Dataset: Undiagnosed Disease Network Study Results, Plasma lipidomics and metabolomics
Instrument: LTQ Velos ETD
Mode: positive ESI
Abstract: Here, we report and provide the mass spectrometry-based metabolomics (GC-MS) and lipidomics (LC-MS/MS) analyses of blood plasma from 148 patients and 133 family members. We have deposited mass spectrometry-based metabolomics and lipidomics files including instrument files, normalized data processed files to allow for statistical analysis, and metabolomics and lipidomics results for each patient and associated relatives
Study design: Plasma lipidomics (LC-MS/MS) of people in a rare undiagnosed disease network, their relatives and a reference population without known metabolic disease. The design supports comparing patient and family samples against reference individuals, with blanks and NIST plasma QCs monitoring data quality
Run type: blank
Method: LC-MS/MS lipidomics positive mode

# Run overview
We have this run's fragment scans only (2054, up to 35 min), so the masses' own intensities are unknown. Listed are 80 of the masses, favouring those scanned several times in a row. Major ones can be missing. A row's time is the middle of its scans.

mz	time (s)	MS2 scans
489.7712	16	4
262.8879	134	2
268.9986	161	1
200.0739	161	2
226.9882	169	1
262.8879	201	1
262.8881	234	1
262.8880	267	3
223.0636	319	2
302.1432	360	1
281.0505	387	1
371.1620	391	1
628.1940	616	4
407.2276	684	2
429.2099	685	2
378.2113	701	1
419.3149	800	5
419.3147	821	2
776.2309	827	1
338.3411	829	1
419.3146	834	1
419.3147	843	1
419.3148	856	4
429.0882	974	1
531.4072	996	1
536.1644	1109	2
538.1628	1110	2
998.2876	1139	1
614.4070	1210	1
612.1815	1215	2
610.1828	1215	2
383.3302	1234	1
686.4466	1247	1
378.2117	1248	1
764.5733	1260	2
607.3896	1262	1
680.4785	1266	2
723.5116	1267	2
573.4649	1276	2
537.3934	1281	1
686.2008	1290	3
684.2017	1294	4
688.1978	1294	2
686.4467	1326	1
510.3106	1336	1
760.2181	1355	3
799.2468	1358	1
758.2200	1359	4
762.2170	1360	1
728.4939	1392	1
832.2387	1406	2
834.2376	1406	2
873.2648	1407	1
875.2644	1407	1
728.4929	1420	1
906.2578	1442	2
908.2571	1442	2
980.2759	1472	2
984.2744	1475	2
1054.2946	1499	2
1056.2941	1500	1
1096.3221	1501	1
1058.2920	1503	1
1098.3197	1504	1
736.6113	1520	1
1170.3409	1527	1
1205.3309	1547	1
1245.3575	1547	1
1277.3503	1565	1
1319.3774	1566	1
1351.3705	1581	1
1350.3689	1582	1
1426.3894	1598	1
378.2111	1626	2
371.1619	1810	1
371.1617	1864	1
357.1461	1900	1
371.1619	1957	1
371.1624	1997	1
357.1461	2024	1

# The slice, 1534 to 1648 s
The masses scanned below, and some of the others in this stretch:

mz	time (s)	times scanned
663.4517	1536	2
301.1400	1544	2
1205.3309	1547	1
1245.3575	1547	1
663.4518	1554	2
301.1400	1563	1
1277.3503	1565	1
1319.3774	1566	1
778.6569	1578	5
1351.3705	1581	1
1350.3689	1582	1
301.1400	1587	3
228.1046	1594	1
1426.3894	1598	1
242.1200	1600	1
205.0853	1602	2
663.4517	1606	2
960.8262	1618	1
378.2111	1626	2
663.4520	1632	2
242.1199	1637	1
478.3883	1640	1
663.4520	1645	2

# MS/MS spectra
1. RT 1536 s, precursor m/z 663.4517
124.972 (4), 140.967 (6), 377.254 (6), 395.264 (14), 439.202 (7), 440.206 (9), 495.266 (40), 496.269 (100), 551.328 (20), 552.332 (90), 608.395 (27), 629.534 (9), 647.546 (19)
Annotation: [M+H]+ of C42H63O4P, probably Tris(2,4-di-tert-butylphenyl)phosphate, CC(C)(C)c1ccc(OP(=O)(Oc2ccc(C(C)(C)C)cc2C(C)(C)C)Oc2ccc(C(C)(C)C)cc2C(C)(C)C)c(C(C)(C)C)c1.

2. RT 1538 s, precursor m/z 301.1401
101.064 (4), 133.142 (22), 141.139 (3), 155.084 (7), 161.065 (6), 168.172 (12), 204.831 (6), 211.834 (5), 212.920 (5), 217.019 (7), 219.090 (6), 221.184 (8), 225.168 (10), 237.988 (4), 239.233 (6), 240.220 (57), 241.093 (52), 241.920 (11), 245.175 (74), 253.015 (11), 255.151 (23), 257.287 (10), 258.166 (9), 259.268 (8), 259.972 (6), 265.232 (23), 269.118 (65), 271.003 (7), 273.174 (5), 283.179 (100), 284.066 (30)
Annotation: Tentative composition C16H22NaO4+. This scan alone may not settle the call.

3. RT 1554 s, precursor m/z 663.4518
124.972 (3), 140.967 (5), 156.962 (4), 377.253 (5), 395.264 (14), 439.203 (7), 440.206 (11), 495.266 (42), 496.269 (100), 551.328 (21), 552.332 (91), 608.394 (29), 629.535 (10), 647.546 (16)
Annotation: [M+H]+ of C42H63O4P, probably Tris(2,4-di-tert-butylphenyl)phosphate, CC(C)(C)c1ccc(OP(=O)(Oc2ccc(C(C)(C)C)cc2C(C)(C)C)Oc2ccc(C(C)(C)C)cc2C(C)(C)C)c(C(C)(C)C)c1.

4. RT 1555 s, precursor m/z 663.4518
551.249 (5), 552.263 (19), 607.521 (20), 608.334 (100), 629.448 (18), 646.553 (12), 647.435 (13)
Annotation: Composition C42H64O4P+; not identified further. This scan alone may not settle the call. Much of the strong signal is not assigned to this ion.

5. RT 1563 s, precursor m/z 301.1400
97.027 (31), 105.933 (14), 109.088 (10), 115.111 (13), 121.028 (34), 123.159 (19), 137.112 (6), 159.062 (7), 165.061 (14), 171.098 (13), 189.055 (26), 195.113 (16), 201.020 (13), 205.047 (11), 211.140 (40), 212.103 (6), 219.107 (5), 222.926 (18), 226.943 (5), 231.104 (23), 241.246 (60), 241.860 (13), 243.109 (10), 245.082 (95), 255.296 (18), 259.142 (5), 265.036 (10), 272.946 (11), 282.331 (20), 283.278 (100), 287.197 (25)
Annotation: Tentative composition C16H22NaO4+.

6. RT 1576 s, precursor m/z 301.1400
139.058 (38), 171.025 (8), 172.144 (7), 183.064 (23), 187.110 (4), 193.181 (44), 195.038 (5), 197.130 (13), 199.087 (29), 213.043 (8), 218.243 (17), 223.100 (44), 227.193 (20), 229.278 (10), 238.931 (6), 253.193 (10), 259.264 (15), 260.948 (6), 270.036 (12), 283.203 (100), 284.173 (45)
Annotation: Tentative composition C16H22NaO4+. This scan alone may not settle the call.

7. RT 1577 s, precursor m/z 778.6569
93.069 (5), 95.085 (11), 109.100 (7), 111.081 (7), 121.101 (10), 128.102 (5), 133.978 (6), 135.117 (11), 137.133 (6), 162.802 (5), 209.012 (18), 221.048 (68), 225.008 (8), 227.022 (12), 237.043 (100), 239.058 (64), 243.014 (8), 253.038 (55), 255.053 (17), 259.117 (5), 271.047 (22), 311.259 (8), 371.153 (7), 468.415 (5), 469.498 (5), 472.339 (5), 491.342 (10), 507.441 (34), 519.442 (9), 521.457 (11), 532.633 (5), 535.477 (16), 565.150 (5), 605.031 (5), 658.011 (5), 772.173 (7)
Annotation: Fragments with one fitting formula: 137.133 C10H17+, 135.117 C10H15+, 121.101 C9H13+.

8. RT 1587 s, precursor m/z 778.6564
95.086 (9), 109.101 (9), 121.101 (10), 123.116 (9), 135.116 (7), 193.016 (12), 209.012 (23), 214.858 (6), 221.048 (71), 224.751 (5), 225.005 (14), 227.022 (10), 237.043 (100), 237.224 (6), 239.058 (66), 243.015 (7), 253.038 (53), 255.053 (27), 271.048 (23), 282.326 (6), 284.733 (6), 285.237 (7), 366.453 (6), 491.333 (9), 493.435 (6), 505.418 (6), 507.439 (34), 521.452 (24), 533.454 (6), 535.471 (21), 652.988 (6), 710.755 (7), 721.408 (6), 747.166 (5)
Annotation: Fragments with one fitting formula: 123.116 C9H15+, 121.101 C9H13+, 109.101 C8H13+, 95.086 C7H11+.

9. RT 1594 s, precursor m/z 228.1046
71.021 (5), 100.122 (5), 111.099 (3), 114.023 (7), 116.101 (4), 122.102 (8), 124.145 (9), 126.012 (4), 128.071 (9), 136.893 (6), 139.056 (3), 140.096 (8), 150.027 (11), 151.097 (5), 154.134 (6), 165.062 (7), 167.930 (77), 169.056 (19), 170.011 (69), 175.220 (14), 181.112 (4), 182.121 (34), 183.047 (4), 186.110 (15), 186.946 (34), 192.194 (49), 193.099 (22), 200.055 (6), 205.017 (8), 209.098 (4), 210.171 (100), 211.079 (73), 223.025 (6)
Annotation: Mass differences fit NH3 to 211.079. Fragments with one fitting formula: 128.071 C6H10NO2+.

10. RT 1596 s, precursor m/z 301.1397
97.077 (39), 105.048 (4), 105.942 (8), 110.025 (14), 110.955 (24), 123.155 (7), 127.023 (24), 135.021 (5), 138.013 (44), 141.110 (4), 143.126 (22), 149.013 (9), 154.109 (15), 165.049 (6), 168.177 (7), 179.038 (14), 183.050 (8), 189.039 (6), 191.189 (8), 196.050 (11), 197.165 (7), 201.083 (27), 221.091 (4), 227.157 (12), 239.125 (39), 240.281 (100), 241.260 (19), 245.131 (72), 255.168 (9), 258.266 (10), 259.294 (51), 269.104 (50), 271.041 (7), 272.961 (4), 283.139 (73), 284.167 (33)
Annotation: Tentative composition C16H22NaO4+. This scan alone may not settle the call.

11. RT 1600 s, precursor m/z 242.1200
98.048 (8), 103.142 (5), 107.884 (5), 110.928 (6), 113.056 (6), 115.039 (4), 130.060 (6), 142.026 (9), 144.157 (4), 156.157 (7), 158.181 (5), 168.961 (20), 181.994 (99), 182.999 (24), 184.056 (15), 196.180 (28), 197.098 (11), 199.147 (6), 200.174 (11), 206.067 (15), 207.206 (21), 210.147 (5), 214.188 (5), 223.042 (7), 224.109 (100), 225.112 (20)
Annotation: Mass differences fit H2O to 224.109, CH3NO to 197.098.

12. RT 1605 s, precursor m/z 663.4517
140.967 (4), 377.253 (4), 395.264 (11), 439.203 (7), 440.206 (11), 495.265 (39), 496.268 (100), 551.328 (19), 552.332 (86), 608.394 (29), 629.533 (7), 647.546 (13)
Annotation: [M+H]+ of C42H63O4P, probably Tris(2,4-di-tert-butylphenyl)phosphate, CC(C)(C)c1ccc(OP(=O)(Oc2ccc(C(C)(C)C)cc2C(C)(C)C)Oc2ccc(C(C)(C)C)cc2C(C)(C)C)c(C(C)(C)C)c1.

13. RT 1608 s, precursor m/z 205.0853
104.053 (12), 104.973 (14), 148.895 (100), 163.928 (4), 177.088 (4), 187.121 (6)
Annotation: Tentative composition C12H13O3+. This scan alone may not settle the call. Much of the strong signal is not assigned to this ion.

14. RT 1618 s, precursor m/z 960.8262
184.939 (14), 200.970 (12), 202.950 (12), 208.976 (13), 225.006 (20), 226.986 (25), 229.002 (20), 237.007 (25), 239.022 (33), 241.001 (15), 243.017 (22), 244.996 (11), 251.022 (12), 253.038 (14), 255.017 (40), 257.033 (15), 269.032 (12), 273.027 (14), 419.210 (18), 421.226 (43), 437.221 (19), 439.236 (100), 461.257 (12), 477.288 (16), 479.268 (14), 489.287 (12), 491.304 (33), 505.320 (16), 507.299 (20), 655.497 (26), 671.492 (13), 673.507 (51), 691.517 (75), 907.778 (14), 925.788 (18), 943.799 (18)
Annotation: Mass differences fit NH3 to 943.799, H2O + NH3 to 925.788.

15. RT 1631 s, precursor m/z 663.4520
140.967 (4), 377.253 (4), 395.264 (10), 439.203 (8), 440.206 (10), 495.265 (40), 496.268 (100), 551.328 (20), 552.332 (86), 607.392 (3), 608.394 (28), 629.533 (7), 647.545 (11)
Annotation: [M+H]+ of C42H63O4P, probably Tris(2,4-di-tert-butylphenyl)phosphate, CC(C)(C)c1ccc(OP(=O)(Oc2ccc(C(C)(C)C)cc2C(C)(C)C)Oc2ccc(C(C)(C)C)cc2C(C)(C)C)c(C(C)(C)C)c1.

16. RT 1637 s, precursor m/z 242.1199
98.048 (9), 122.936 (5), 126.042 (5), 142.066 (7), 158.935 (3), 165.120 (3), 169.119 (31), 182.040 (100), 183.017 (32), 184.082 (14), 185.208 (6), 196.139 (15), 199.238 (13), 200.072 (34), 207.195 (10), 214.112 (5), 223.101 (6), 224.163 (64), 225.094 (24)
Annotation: Mass differences fit NH3 to 225.094. Fragments with one fitting formula: 142.066 C10H8N+.

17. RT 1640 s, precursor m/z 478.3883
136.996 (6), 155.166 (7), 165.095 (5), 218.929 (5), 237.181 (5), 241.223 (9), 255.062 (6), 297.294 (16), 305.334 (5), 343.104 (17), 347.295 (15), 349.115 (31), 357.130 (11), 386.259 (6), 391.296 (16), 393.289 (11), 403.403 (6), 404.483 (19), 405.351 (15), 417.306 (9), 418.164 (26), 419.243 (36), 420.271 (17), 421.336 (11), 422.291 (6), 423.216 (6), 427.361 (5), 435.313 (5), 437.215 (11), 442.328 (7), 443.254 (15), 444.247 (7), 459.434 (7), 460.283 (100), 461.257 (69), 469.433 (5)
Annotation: Tentative composition C29H52NO4+. Much of the strong signal is not assigned to this ion.

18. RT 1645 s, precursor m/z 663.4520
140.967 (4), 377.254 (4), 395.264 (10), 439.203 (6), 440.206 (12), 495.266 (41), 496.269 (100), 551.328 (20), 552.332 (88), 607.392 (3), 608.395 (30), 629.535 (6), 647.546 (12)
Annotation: [M+H]+ of C42H63O4P, probably Tris(2,4-di-tert-butylphenyl)phosphate, CC(C)(C)c1ccc(OP(=O)(Oc2ccc(C(C)(C)C)cc2C(C)(C)C)Oc2ccc(C(C)(C)C)cc2C(C)(C)C)c(C(C)(C)C)c1. Class: Organic phosphoric acids and derivatives.
Peaks: 439.203 C26H32O4P+; 495.266 C30H40O4P+ (C12H24 lost); 551.328 C34H48O4P+ (C8H16 lost); 552.332 C34H49O4P+•; 608.395 C38H57O4P+•
Possible structures for C42H63O4P [M+H]+ (probability): Tris(2,4-di-tert-butylphenyl)phosphate, CC(C)(C)c1ccc(OP(=O)(Oc2ccc(C(C)(C)C)cc2C(C)(C)C)Oc2ccc(C(C)(C)C)cc2C(C)(C)C)c(C(C)(C)C)c1: 81%; something else: 19%

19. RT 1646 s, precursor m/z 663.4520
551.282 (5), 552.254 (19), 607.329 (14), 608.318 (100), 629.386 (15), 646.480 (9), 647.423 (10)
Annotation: Composition C42H64O4P+; not identified further. This scan alone may not settle the call. Much of the strong signal is not assigned to this ion.

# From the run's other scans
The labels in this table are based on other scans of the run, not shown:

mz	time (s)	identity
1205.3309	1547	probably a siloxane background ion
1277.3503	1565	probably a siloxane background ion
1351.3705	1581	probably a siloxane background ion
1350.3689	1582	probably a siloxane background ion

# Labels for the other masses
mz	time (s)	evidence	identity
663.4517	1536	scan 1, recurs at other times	likely Tris(2,4-di-tert-butylphenyl)phosphate, C42H63O4P [M+H]+, usually a lab contaminant (perhaps background, or a peak's tail)
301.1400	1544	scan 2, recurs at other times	tentatively C16H22NaO4+ (perhaps background, or a peak's tail)
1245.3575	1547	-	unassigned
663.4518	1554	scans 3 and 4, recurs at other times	likely Tris(2,4-di-tert-butylphenyl)phosphate, C42H63O4P [M+H]+, usually a lab contaminant (perhaps background, or a peak's tail)
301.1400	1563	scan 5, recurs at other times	tentatively C16H22NaO4+ (perhaps background, or a peak's tail)
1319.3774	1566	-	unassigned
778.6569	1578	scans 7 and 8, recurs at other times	unassigned (perhaps background, or a peak's tail)
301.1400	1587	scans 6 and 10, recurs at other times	tentatively C16H22NaO4+ (perhaps background, or a peak's tail)
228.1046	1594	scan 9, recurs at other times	unassigned (perhaps background, or a peak's tail)
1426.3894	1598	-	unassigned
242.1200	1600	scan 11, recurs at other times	unassigned (perhaps background, or a peak's tail)
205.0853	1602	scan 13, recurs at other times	tentatively C12H13O3+ (the spectrum may be mixed) (perhaps background, or a peak's tail)
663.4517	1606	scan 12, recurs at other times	likely Tris(2,4-di-tert-butylphenyl)phosphate, C42H63O4P [M+H]+, usually a lab contaminant (perhaps background, or a peak's tail)
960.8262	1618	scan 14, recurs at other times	unassigned (perhaps background, or a peak's tail)
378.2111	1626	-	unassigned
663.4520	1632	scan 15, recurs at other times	likely Tris(2,4-di-tert-butylphenyl)phosphate, C42H63O4P [M+H]+, usually a lab contaminant (perhaps background, or a peak's tail)
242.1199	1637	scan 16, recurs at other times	unassigned (perhaps background, or a peak's tail)
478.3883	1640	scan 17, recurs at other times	tentatively C29H52NO4+ (the spectrum may be mixed) (perhaps background, or a peak's tail)
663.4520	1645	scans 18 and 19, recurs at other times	likely Tris(2,4-di-tert-butylphenyl)phosphate, C42H63O4P [M+H]+, usually a lab contaminant (perhaps background, or a peak's tail)